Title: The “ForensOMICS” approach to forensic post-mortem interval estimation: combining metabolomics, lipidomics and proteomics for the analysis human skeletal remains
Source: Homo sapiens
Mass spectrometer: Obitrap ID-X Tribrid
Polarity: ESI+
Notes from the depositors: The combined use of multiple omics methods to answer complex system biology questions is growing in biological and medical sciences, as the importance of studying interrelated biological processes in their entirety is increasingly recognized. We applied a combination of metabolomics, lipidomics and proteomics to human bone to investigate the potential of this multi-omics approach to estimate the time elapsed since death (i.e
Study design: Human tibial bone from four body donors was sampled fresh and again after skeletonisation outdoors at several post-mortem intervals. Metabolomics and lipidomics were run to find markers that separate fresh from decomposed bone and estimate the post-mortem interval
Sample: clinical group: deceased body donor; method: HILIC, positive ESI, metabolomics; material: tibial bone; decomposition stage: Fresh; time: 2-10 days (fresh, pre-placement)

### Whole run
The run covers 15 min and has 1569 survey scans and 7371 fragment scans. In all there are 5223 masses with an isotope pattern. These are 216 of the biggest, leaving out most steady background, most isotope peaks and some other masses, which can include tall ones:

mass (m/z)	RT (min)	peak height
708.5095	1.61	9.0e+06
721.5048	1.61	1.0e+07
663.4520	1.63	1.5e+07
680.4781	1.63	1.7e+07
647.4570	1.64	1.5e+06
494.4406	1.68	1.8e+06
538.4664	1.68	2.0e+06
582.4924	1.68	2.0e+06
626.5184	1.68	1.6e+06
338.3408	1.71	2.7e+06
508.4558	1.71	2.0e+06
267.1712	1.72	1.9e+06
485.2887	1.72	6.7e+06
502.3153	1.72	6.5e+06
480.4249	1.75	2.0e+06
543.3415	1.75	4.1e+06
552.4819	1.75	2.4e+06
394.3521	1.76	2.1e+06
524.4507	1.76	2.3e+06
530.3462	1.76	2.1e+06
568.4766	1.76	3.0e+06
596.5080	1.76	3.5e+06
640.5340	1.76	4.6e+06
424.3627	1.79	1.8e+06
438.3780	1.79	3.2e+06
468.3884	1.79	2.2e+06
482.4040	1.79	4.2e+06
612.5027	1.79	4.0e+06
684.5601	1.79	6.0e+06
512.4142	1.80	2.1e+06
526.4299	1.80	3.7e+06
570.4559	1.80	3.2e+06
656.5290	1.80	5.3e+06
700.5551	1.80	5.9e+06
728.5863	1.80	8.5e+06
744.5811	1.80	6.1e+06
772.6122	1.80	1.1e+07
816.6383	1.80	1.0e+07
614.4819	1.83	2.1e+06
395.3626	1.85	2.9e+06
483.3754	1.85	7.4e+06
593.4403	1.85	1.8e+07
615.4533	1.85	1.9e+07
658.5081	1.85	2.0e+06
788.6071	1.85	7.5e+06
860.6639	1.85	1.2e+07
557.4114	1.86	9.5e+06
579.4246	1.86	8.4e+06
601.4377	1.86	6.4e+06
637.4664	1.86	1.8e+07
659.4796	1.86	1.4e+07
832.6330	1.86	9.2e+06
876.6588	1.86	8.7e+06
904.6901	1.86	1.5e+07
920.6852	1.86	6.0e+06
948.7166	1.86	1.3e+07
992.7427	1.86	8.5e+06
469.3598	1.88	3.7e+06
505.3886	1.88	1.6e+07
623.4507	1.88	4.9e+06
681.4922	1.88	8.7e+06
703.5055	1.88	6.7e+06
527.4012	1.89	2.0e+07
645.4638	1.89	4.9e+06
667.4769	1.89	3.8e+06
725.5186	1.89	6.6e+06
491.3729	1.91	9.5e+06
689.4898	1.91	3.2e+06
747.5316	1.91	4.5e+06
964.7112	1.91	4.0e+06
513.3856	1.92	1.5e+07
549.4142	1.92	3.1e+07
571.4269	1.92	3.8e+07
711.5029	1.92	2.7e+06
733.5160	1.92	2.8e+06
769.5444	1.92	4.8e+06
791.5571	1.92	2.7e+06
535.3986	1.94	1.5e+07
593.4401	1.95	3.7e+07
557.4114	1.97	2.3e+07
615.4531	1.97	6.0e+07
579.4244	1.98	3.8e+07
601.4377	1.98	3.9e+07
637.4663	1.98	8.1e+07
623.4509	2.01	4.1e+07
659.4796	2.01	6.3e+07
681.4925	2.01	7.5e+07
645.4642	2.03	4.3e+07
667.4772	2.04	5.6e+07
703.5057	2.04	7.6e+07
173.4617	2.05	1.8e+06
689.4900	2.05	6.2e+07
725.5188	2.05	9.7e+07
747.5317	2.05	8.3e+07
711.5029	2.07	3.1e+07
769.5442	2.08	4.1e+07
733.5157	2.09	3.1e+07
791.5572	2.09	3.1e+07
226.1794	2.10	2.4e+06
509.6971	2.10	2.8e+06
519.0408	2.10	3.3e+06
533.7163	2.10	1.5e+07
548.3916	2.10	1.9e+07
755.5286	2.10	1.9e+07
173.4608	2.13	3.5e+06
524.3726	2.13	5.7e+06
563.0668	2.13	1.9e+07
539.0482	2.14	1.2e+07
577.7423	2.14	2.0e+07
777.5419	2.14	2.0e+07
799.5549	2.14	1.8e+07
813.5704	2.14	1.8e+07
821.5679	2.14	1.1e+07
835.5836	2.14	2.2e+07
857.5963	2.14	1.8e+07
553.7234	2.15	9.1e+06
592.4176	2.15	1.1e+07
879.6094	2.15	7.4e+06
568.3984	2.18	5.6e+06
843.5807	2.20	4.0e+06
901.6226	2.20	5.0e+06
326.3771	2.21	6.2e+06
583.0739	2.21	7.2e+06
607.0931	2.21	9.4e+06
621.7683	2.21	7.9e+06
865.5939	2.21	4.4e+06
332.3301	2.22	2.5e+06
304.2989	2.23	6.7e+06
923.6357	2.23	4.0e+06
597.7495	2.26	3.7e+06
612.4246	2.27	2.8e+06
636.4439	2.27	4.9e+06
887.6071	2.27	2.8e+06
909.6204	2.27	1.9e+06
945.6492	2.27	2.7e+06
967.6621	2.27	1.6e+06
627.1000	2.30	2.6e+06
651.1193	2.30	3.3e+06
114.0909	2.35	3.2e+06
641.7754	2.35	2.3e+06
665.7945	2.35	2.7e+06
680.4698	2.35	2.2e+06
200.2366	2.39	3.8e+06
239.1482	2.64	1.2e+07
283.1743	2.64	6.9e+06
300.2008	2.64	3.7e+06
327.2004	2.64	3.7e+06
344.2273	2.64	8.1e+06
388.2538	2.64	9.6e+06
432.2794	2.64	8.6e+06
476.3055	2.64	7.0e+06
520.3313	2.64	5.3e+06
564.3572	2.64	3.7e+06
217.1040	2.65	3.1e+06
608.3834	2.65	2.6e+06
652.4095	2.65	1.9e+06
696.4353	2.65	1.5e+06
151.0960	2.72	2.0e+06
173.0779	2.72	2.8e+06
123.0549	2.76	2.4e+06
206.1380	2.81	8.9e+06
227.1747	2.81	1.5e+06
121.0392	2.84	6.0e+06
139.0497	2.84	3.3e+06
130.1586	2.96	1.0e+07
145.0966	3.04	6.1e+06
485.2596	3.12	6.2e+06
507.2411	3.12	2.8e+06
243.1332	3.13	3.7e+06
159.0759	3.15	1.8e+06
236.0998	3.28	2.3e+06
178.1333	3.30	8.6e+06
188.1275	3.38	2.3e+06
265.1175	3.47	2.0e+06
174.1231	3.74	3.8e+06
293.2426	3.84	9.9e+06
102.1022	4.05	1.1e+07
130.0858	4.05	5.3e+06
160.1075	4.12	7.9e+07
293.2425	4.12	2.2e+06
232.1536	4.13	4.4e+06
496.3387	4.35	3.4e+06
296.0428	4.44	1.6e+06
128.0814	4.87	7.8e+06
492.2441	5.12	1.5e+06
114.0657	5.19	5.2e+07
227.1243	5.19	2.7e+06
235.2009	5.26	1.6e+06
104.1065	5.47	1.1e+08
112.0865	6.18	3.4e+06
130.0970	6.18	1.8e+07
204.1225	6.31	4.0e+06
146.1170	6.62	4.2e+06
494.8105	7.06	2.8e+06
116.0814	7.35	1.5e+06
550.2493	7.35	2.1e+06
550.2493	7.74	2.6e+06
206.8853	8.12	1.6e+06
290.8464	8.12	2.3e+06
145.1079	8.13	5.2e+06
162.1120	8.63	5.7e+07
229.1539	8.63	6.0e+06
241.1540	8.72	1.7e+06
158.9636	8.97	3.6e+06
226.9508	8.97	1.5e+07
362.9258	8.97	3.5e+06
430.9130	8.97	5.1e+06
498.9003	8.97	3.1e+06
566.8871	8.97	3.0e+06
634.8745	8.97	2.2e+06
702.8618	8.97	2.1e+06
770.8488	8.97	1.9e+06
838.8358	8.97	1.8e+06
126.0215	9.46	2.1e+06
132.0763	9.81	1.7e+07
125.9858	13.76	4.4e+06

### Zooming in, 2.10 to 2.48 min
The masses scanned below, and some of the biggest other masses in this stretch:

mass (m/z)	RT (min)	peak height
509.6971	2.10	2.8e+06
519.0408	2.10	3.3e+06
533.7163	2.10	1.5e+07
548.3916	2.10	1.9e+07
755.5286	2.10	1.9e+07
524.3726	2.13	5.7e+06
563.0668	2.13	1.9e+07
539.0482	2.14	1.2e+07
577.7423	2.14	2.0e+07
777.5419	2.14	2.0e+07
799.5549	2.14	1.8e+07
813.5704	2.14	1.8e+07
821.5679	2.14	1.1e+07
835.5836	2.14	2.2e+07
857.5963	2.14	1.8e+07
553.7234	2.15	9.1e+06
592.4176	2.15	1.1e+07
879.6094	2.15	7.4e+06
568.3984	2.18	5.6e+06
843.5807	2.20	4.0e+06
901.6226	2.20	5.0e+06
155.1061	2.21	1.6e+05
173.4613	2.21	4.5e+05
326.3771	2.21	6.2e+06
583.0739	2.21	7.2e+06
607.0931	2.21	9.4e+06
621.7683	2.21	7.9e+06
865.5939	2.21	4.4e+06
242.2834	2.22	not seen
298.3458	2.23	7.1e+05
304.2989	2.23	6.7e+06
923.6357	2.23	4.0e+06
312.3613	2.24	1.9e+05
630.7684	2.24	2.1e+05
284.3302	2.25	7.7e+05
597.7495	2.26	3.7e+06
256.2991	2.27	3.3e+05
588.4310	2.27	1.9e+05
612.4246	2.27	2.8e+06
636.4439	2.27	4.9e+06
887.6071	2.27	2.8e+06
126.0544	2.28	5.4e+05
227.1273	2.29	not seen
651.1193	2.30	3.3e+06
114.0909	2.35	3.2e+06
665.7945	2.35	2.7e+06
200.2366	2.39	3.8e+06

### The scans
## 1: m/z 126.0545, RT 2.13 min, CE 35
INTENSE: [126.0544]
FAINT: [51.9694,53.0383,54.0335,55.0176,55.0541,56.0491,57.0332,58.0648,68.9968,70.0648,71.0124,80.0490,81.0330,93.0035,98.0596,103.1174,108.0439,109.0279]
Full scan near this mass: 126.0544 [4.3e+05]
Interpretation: The ion is C6H8NO2+. Confidence 1.00.
Peak assignments: 126.0544: C6H8NO2+ precursor; 109.0279: C6H5O2+ loss of NH3; 108.0439: C6H6NO+ loss of H2O; 98.0596: C5H8NO+ loss of CO; 81.0330: C5H5O+ loss of CH3NO; 80.0490: C5H6N+ loss of CH2O2; 71.0124: C3H3O2+ loss of C3H5N; 70.0648: C4H8N+ loss of C2O2; 68.9968: C3HO2+ loss of C3H7N; 57.0332: C3H5O+ loss of C3H3NO; 56.0491: C3H6N+ loss of C3H2O2; 55.0541: C4H7+ loss of C2HNO2; 55.0176: C3H3O+ loss of C3H5NO; 54.0335: C3H4N+ loss of C3H4O2; 53.0383: C4H5+ loss of C2H3NO2

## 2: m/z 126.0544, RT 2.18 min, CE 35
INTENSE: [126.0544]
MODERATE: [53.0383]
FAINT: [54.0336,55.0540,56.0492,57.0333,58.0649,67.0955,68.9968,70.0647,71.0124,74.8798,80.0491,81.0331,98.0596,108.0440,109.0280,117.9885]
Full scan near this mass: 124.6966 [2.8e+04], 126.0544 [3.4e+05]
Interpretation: C6H8NO2+; most likely C6H7NO2 as [M+H]+. No structure assigned. Confidence 0.99.
Ranked candidates for C6H7NO2 [M+H]+: 2-methyl-4H-1,4-oxazepin-5-one, CC1=CNC(=O)C=CO1: 0.06; Cc1occc(=O)c1N (in silico): 0.04; Cc1c(N)occc1=O (in silico): 0.03; not listed: 0.87
Peak assignments: 126.0544: C6H8NO2+ precursor; 109.0280: C6H5O2+ loss of NH3; 108.0440: C6H6NO+ loss of H2O; 98.0596: C5H8NO+ loss of CO; 81.0331: C5H5O+ loss of CH3NO; 80.0491: C5H6N+ loss of CH2O2; 71.0124: C3H3O2+ loss of C3H5N; 70.0647: C4H8N+ loss of C2O2; 68.9968: C3HO2+ loss of C3H7N; 57.0333: C3H5O+ loss of C3H3NO; 56.0492: C3H6N+ loss of C3H2O2; 55.0540: C4H7+ loss of C2HNO2; 54.0336: C3H4N+ loss of C3H4O2; 53.0383: C4H5+ loss of C2H3NO2

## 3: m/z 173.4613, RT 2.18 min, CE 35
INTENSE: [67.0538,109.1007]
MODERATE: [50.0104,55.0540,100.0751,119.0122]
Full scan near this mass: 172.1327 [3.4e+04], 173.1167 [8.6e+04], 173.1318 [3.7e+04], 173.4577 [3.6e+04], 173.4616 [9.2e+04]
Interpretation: No confident match or formula. The spectrum may be mixed.

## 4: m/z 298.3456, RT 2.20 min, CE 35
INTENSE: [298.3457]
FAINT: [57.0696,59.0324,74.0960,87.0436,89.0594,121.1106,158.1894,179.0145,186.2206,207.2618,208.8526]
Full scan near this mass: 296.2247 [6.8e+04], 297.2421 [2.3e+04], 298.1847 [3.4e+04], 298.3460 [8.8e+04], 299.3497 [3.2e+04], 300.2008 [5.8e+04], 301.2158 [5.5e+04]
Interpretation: The ion is C20H44N+.

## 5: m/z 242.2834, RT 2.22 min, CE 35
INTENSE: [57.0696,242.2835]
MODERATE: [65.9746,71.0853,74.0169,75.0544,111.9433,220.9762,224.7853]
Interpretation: The ion is C16H36N+.

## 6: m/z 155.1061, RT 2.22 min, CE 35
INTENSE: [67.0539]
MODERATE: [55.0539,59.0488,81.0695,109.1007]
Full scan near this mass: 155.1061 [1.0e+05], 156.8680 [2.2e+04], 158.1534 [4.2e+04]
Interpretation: The ion is C9H15O2+. Confidence 1.00.
Peak assignments: 109.1007: C8H13+ loss of CH2O2; 81.0695: C6H9+ loss of C3H6O2; 67.0539: C5H7+ loss of C4H8O2; 59.0488: C3H7O+ loss of C6H8O; 55.0539: C4H7+

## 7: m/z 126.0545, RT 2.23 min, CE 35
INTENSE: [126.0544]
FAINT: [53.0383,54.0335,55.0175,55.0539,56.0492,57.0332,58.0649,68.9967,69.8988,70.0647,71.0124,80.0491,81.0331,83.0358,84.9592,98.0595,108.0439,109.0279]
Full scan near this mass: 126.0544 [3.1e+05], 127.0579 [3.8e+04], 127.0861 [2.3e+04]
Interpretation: C6H8NO2+; most likely C6H7NO2 as [M+H]+. No structure assigned. Confidence 0.99.
Ranked candidates for C6H7NO2 [M+H]+: 2-methyl-4H-1,4-oxazepin-5-one, CC1=CNC(=O)C=CO1: 0.06; Cc1occc(=O)c1N (in silico): 0.04; Cc1c(N)occc1=O (in silico): 0.03; not listed: 0.87
Peak assignments: 126.0544: C6H8NO2+ precursor; 109.0279: C6H5O2+ loss of NH3; 108.0439: C6H6NO+ loss of H2O; 98.0595: C5H8NO+ loss of CO; 81.0331: C5H5O+ loss of CH3NO; 80.0491: C5H6N+ loss of CH2O2; 71.0124: C3H3O2+ loss of C3H5N; 70.0647: C4H8N+ loss of C2O2; 68.9967: C3HO2+ loss of C3H7N; 57.0332: C3H5O+ loss of C3H3NO; 56.0492: C3H6N+ loss of C3H2O2; 55.0539: C4H7+ loss of C2HNO2; 55.0175: C3H3O+ loss of C3H5NO; 54.0335: C3H4N+ loss of C3H4O2; 53.0383: C4H5+ loss of C2H3NO2

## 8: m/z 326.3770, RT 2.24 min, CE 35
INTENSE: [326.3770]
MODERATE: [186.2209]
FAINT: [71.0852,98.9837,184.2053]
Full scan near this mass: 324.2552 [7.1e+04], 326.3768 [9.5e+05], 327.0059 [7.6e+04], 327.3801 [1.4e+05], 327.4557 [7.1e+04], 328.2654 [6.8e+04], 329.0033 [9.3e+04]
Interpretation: [M]+ of C22H48N; a weak lead is Didecyl-dimethylammonium, CCCCCCCCCC[N+](C)(C)CCCCCCCCCC or something close to it. Confidence 0.52. Class: Organonitrogen compounds.
Peak assignments: 326.3770: C22H48N+ precursor; 186.2209: C12H28N+; 184.2053: C12H26N+; 71.0852: C5H11+

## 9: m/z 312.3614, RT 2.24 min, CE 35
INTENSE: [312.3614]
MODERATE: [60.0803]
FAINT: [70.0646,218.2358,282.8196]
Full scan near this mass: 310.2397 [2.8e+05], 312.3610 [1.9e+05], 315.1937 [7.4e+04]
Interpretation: Best ion formula, uncertain: C21H46N+. Confidence 0.89. Class: Organonitrogen compounds.
Peak assignments: 312.3614: C21H46N+ precursor; 60.0803: C3H10N+

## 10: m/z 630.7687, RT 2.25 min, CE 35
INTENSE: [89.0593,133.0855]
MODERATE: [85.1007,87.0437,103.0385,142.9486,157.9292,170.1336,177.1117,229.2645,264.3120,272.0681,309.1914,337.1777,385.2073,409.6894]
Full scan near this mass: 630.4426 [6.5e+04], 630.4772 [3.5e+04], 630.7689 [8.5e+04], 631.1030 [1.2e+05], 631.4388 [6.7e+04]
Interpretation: Unassigned. The spectrum may be mixed.

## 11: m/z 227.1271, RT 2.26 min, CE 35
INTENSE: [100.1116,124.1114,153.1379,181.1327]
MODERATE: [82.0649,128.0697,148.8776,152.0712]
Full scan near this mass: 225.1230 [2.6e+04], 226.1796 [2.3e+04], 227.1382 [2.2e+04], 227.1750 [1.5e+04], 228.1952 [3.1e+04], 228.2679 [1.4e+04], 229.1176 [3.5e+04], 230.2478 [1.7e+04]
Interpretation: Best ion formula, uncertain: C12H19O4+. A better scan would help confirm this. Some main peaks are unassigned, so the spectrum may be mixed.

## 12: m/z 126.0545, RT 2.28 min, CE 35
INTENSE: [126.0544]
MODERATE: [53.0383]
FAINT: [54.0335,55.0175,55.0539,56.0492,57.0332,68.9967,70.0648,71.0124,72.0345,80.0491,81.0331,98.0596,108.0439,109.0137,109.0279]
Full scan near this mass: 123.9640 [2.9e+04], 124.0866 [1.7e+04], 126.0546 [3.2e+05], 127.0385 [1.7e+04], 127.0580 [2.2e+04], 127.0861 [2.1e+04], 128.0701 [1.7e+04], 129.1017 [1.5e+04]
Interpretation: C6H8NO2+; most likely C6H7NO2 as [M+H]+. No structure assigned. Confidence 0.99.
Ranked candidates for C6H7NO2 [M+H]+: 2-methyl-4H-1,4-oxazepin-5-one, CC1=CNC(=O)C=CO1: 0.06; Cc1occc(=O)c1N (in silico): 0.04; Cc1c(N)occc1=O (in silico): 0.03; not listed: 0.87
Peak assignments: 126.0544: C6H8NO2+ precursor; 109.0279: C6H5O2+ loss of NH3; 108.0439: C6H6NO+ loss of H2O; 98.0596: C5H8NO+ loss of CO; 81.0331: C5H5O+ loss of CH3NO; 80.0491: C5H6N+ loss of CH2O2; 71.0124: C3H3O2+ loss of C3H5N; 70.0648: C4H8N+ loss of C2O2; 68.9967: C3HO2+ loss of C3H7N; 57.0332: C3H5O+ loss of C3H3NO; 56.0492: C3H6N+ loss of C3H2O2; 55.0539: C4H7+ loss of C2HNO2; 55.0175: C3H3O+ loss of C3H5NO; 54.0335: C3H4N+ loss of C3H4O2; 53.0383: C4H5+ loss of C2H3NO2

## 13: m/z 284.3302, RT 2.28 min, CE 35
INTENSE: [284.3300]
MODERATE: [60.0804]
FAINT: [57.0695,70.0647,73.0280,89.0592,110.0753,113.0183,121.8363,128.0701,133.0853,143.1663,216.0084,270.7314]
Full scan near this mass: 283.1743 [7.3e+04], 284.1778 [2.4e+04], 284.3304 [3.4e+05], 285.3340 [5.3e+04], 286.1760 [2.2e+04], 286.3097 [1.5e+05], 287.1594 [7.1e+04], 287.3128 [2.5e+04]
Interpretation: [M]+ of C19H42N; a weak lead is cetrimonium, CCCCCCCCCCCCCCCC[N+](C)(C)C or something close to it.

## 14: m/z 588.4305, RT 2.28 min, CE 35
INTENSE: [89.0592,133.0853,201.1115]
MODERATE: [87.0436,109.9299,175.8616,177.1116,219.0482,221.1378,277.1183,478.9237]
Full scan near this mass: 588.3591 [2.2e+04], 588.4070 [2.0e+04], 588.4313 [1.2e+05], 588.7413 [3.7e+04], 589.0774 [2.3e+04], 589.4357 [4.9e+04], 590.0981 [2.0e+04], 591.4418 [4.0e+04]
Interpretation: No confident match or formula.

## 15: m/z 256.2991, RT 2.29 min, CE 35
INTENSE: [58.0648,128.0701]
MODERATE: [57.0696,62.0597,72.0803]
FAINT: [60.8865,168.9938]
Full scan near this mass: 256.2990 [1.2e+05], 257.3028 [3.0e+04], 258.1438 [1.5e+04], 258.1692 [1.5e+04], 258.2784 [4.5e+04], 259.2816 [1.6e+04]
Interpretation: C17H38N+; most likely C17H38N as [M]+. No structure assigned. Confidence 0.70.
Ranked candidates: Trimethyltetradecylammonium, CCCCCCCCCCCCCC[N+](C)(C)C as [M]+: 0.25; N,N-dimethylpentadecan-1-amine, CCCCCCCCCCCCCCCN(C)C as [M+H]+: 0.03; not listed: 0.72
Peak assignments: 72.0803: C4H10N+; 58.0648: C3H8N+; 57.0696: C4H9+

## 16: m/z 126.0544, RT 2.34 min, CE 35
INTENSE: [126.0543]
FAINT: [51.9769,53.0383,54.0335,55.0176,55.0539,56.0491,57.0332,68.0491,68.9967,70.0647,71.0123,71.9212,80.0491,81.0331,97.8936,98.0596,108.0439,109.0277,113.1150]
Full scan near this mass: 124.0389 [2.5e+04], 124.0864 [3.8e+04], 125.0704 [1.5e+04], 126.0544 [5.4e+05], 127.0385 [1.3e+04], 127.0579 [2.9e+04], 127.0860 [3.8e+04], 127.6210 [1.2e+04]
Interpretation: C6H8NO2+; most likely C6H7NO2 as [M+H]+. No structure assigned. Confidence 0.99.
Ranked candidates for C6H7NO2 [M+H]+: 2-methyl-4H-1,4-oxazepin-5-one, CC1=CNC(=O)C=CO1: 0.06; Cc1occc(=O)c1N (in silico): 0.04; Cc1c(N)occc1=O (in silico): 0.03; not listed: 0.87
Peak assignments: 126.0543: C6H8NO2+ precursor; 109.0277: C6H5O2+ loss of NH3; 108.0439: C6H6NO+ loss of H2O; 98.0596: C5H8NO+ loss of CO; 81.0331: C5H5O+ loss of CH3NO; 80.0491: C5H6N+ loss of CH2O2; 71.0123: C3H3O2+ loss of C3H5N; 70.0647: C4H8N+ loss of C2O2; 68.9967: C3HO2+ loss of C3H7N; 68.0491: C4H6N+ loss of C2H2O2; 57.0332: C3H5O+ loss of C3H3NO; 56.0491: C3H6N+ loss of C3H2O2; 55.0539: C4H7+ loss of C2HNO2; 55.0176: C3H3O+ loss of C3H5NO; 54.0335: C3H4N+ loss of C3H4O2; 53.0383: C4H5+ loss of C2H3NO2

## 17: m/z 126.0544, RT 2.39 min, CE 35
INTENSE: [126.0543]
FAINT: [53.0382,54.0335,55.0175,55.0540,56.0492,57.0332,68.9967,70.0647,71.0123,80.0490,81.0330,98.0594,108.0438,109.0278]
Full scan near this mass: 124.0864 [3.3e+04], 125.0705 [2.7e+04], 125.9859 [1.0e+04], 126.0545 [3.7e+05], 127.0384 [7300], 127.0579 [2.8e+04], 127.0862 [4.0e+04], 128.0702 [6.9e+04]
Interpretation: C6H8NO2+; most likely C6H7NO2 as [M+H]+. No structure assigned. Confidence 0.99.
Ranked candidates for C6H7NO2 [M+H]+: 2-methyl-4H-1,4-oxazepin-5-one, CC1=CNC(=O)C=CO1: 0.06; Cc1occc(=O)c1N (in silico): 0.04; Cc1c(N)occc1=O (in silico): 0.03; not listed: 0.87
Peak assignments: 126.0543: C6H8NO2+ precursor; 109.0278: C6H5O2+ loss of NH3; 108.0438: C6H6NO+ loss of H2O; 98.0594: C5H8NO+ loss of CO; 81.0330: C5H5O+ loss of CH3NO; 80.0490: C5H6N+ loss of CH2O2; 71.0123: C3H3O2+ loss of C3H5N; 70.0647: C4H8N+ loss of C2O2; 68.9967: C3HO2+ loss of C3H7N; 57.0332: C3H5O+ loss of C3H3NO; 56.0492: C3H6N+ loss of C3H2O2; 55.0540: C4H7+ loss of C2HNO2; 55.0175: C3H3O+ loss of C3H5NO; 54.0335: C3H4N+ loss of C3H4O2; 53.0382: C4H5+ loss of C2H3NO2

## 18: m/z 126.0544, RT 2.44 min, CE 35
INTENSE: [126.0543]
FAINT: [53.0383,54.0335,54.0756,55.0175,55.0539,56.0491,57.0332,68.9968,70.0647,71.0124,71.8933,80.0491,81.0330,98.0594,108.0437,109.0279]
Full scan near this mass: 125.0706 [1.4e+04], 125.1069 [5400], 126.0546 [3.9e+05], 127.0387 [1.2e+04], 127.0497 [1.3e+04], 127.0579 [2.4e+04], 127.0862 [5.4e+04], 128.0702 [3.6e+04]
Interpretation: C6H8NO2+; most likely C6H7NO2 as [M+H]+. No structure assigned. Confidence 0.99.
Ranked candidates for C6H7NO2 [M+H]+: 2-methyl-4H-1,4-oxazepin-5-one, CC1=CNC(=O)C=CO1: 0.06; Cc1occc(=O)c1N (in silico): 0.04; Cc1c(N)occc1=O (in silico): 0.03; not listed: 0.87
Peak assignments: 126.0543: C6H8NO2+ precursor; 109.0279: C6H5O2+ loss of NH3; 108.0437: C6H6NO+ loss of H2O; 98.0594: C5H8NO+ loss of CO; 81.0330: C5H5O+ loss of CH3NO; 80.0491: C5H6N+ loss of CH2O2; 71.0124: C3H3O2+ loss of C3H5N; 70.0647: C4H8N+ loss of C2O2; 68.9968: C3HO2+ loss of C3H7N; 57.0332: C3H5O+ loss of C3H3NO; 56.0491: C3H6N+ loss of C3H2O2; 55.0539: C4H7+ loss of C2HNO2; 55.0175: C3H3O+ loss of C3H5NO; 54.0335: C3H4N+ loss of C3H4O2; 53.0383: C4H5+ loss of C2H3NO2

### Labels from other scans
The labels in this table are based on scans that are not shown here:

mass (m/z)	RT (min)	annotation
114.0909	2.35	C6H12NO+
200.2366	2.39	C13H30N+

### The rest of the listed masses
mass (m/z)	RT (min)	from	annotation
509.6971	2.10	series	probably a PEG-type polymer or detergent, in a series 44.026 Da apart in neutral mass
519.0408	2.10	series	probably a PEG-type polymer or detergent, in a series 44.026 Da apart in neutral mass
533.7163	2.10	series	probably a PEG-type polymer or detergent, in a series 44.026 Da apart in neutral mass
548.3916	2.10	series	probably a PEG-type polymer or detergent, in a series 44.026 Da apart in neutral mass
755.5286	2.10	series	probably a PEG-type polymer or detergent, in a series 44.026 Da apart in neutral mass
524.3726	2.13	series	probably a PEG-type polymer or detergent, in a series 44.026 Da apart in neutral mass
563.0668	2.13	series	probably a PEG-type polymer or detergent, in a series 44.026 Da apart in neutral mass
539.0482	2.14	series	probably a PEG-type polymer or detergent, in a series 44.026 Da apart in neutral mass
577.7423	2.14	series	probably a PEG-type polymer or detergent, in a series 44.026 Da apart in neutral mass
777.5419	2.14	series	probably a PEG-type polymer or detergent, in a series 44.026 Da apart in neutral mass
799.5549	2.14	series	probably a PEG-type polymer or detergent, in a series 44.026 Da apart in neutral mass
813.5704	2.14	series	probably a PEG-type polymer or detergent, in a series 44.026 Da apart in neutral mass
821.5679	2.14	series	probably a PEG-type polymer or detergent, in a series 44.026 Da apart in neutral mass
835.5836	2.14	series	probably a PEG-type polymer or detergent, in a series 44.026 Da apart in neutral mass
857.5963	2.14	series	probably a PEG-type polymer or detergent, in a series 44.026 Da apart in neutral mass
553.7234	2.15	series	probably a PEG-type polymer or detergent, in a series 44.026 Da apart in neutral mass
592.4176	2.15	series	probably a PEG-type polymer or detergent, in a series 44.026 Da apart in neutral mass
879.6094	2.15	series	probably a PEG-type polymer or detergent, in a series 44.026 Da apart in neutral mass
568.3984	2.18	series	probably a PEG-type polymer or detergent, in a series 44.026 Da apart in neutral mass
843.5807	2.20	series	probably a PEG-type polymer or detergent, in a series 44.026 Da apart in neutral mass
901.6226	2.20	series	probably a PEG-type polymer or detergent, in a series 44.026 Da apart in neutral mass
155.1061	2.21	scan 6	C9H15O2+
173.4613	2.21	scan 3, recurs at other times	no label (perhaps background, or a peak's tail)
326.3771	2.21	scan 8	tentatively Didecyl-dimethylammonium or an isomer, C22H48N [M]+, usually a lab contaminant
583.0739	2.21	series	probably a PEG-type polymer or detergent, in a series 44.026 Da apart in neutral mass
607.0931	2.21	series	probably a PEG-type polymer or detergent, in a series 44.026 Da apart in neutral mass
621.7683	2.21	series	probably a PEG-type polymer or detergent, in a series 44.026 Da apart in neutral mass
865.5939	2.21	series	probably a PEG-type polymer or detergent, in a series 44.026 Da apart in neutral mass
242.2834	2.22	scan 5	probably C16H36N+ (not in the survey scan, so doubtful)
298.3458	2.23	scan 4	probably C20H44N+
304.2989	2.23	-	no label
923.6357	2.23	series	probably a PEG-type polymer or detergent, in a series 44.026 Da apart in neutral mass
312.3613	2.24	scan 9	tentatively C21H46N+
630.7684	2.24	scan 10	no label
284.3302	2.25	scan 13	tentatively cetrimonium or an isomer, C19H42N [M]+, usually a lab contaminant
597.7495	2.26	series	probably a PEG-type polymer or detergent, in a series 44.026 Da apart in neutral mass
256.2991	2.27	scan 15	probably C17H38N [M]+
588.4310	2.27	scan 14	no label
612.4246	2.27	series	probably a PEG-type polymer or detergent, in a series 44.026 Da apart in neutral mass
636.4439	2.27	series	probably a PEG-type polymer or detergent, in a series 44.026 Da apart in neutral mass
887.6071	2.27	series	probably a PEG-type polymer or detergent, in a series 44.026 Da apart in neutral mass
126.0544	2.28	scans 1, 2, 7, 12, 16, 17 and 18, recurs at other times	probably C6H7NO2 [M+H]+ (perhaps background, or a peak's tail)
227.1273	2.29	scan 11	tentatively C12H19O4+ (the spectrum may be mixed) (not in the survey scan, so doubtful)
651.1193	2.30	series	probably a PEG-type polymer or detergent, in a series 44.026 Da apart in neutral mass
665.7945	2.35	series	probably a PEG-type polymer or detergent, in a series 44.026 Da apart in neutral mass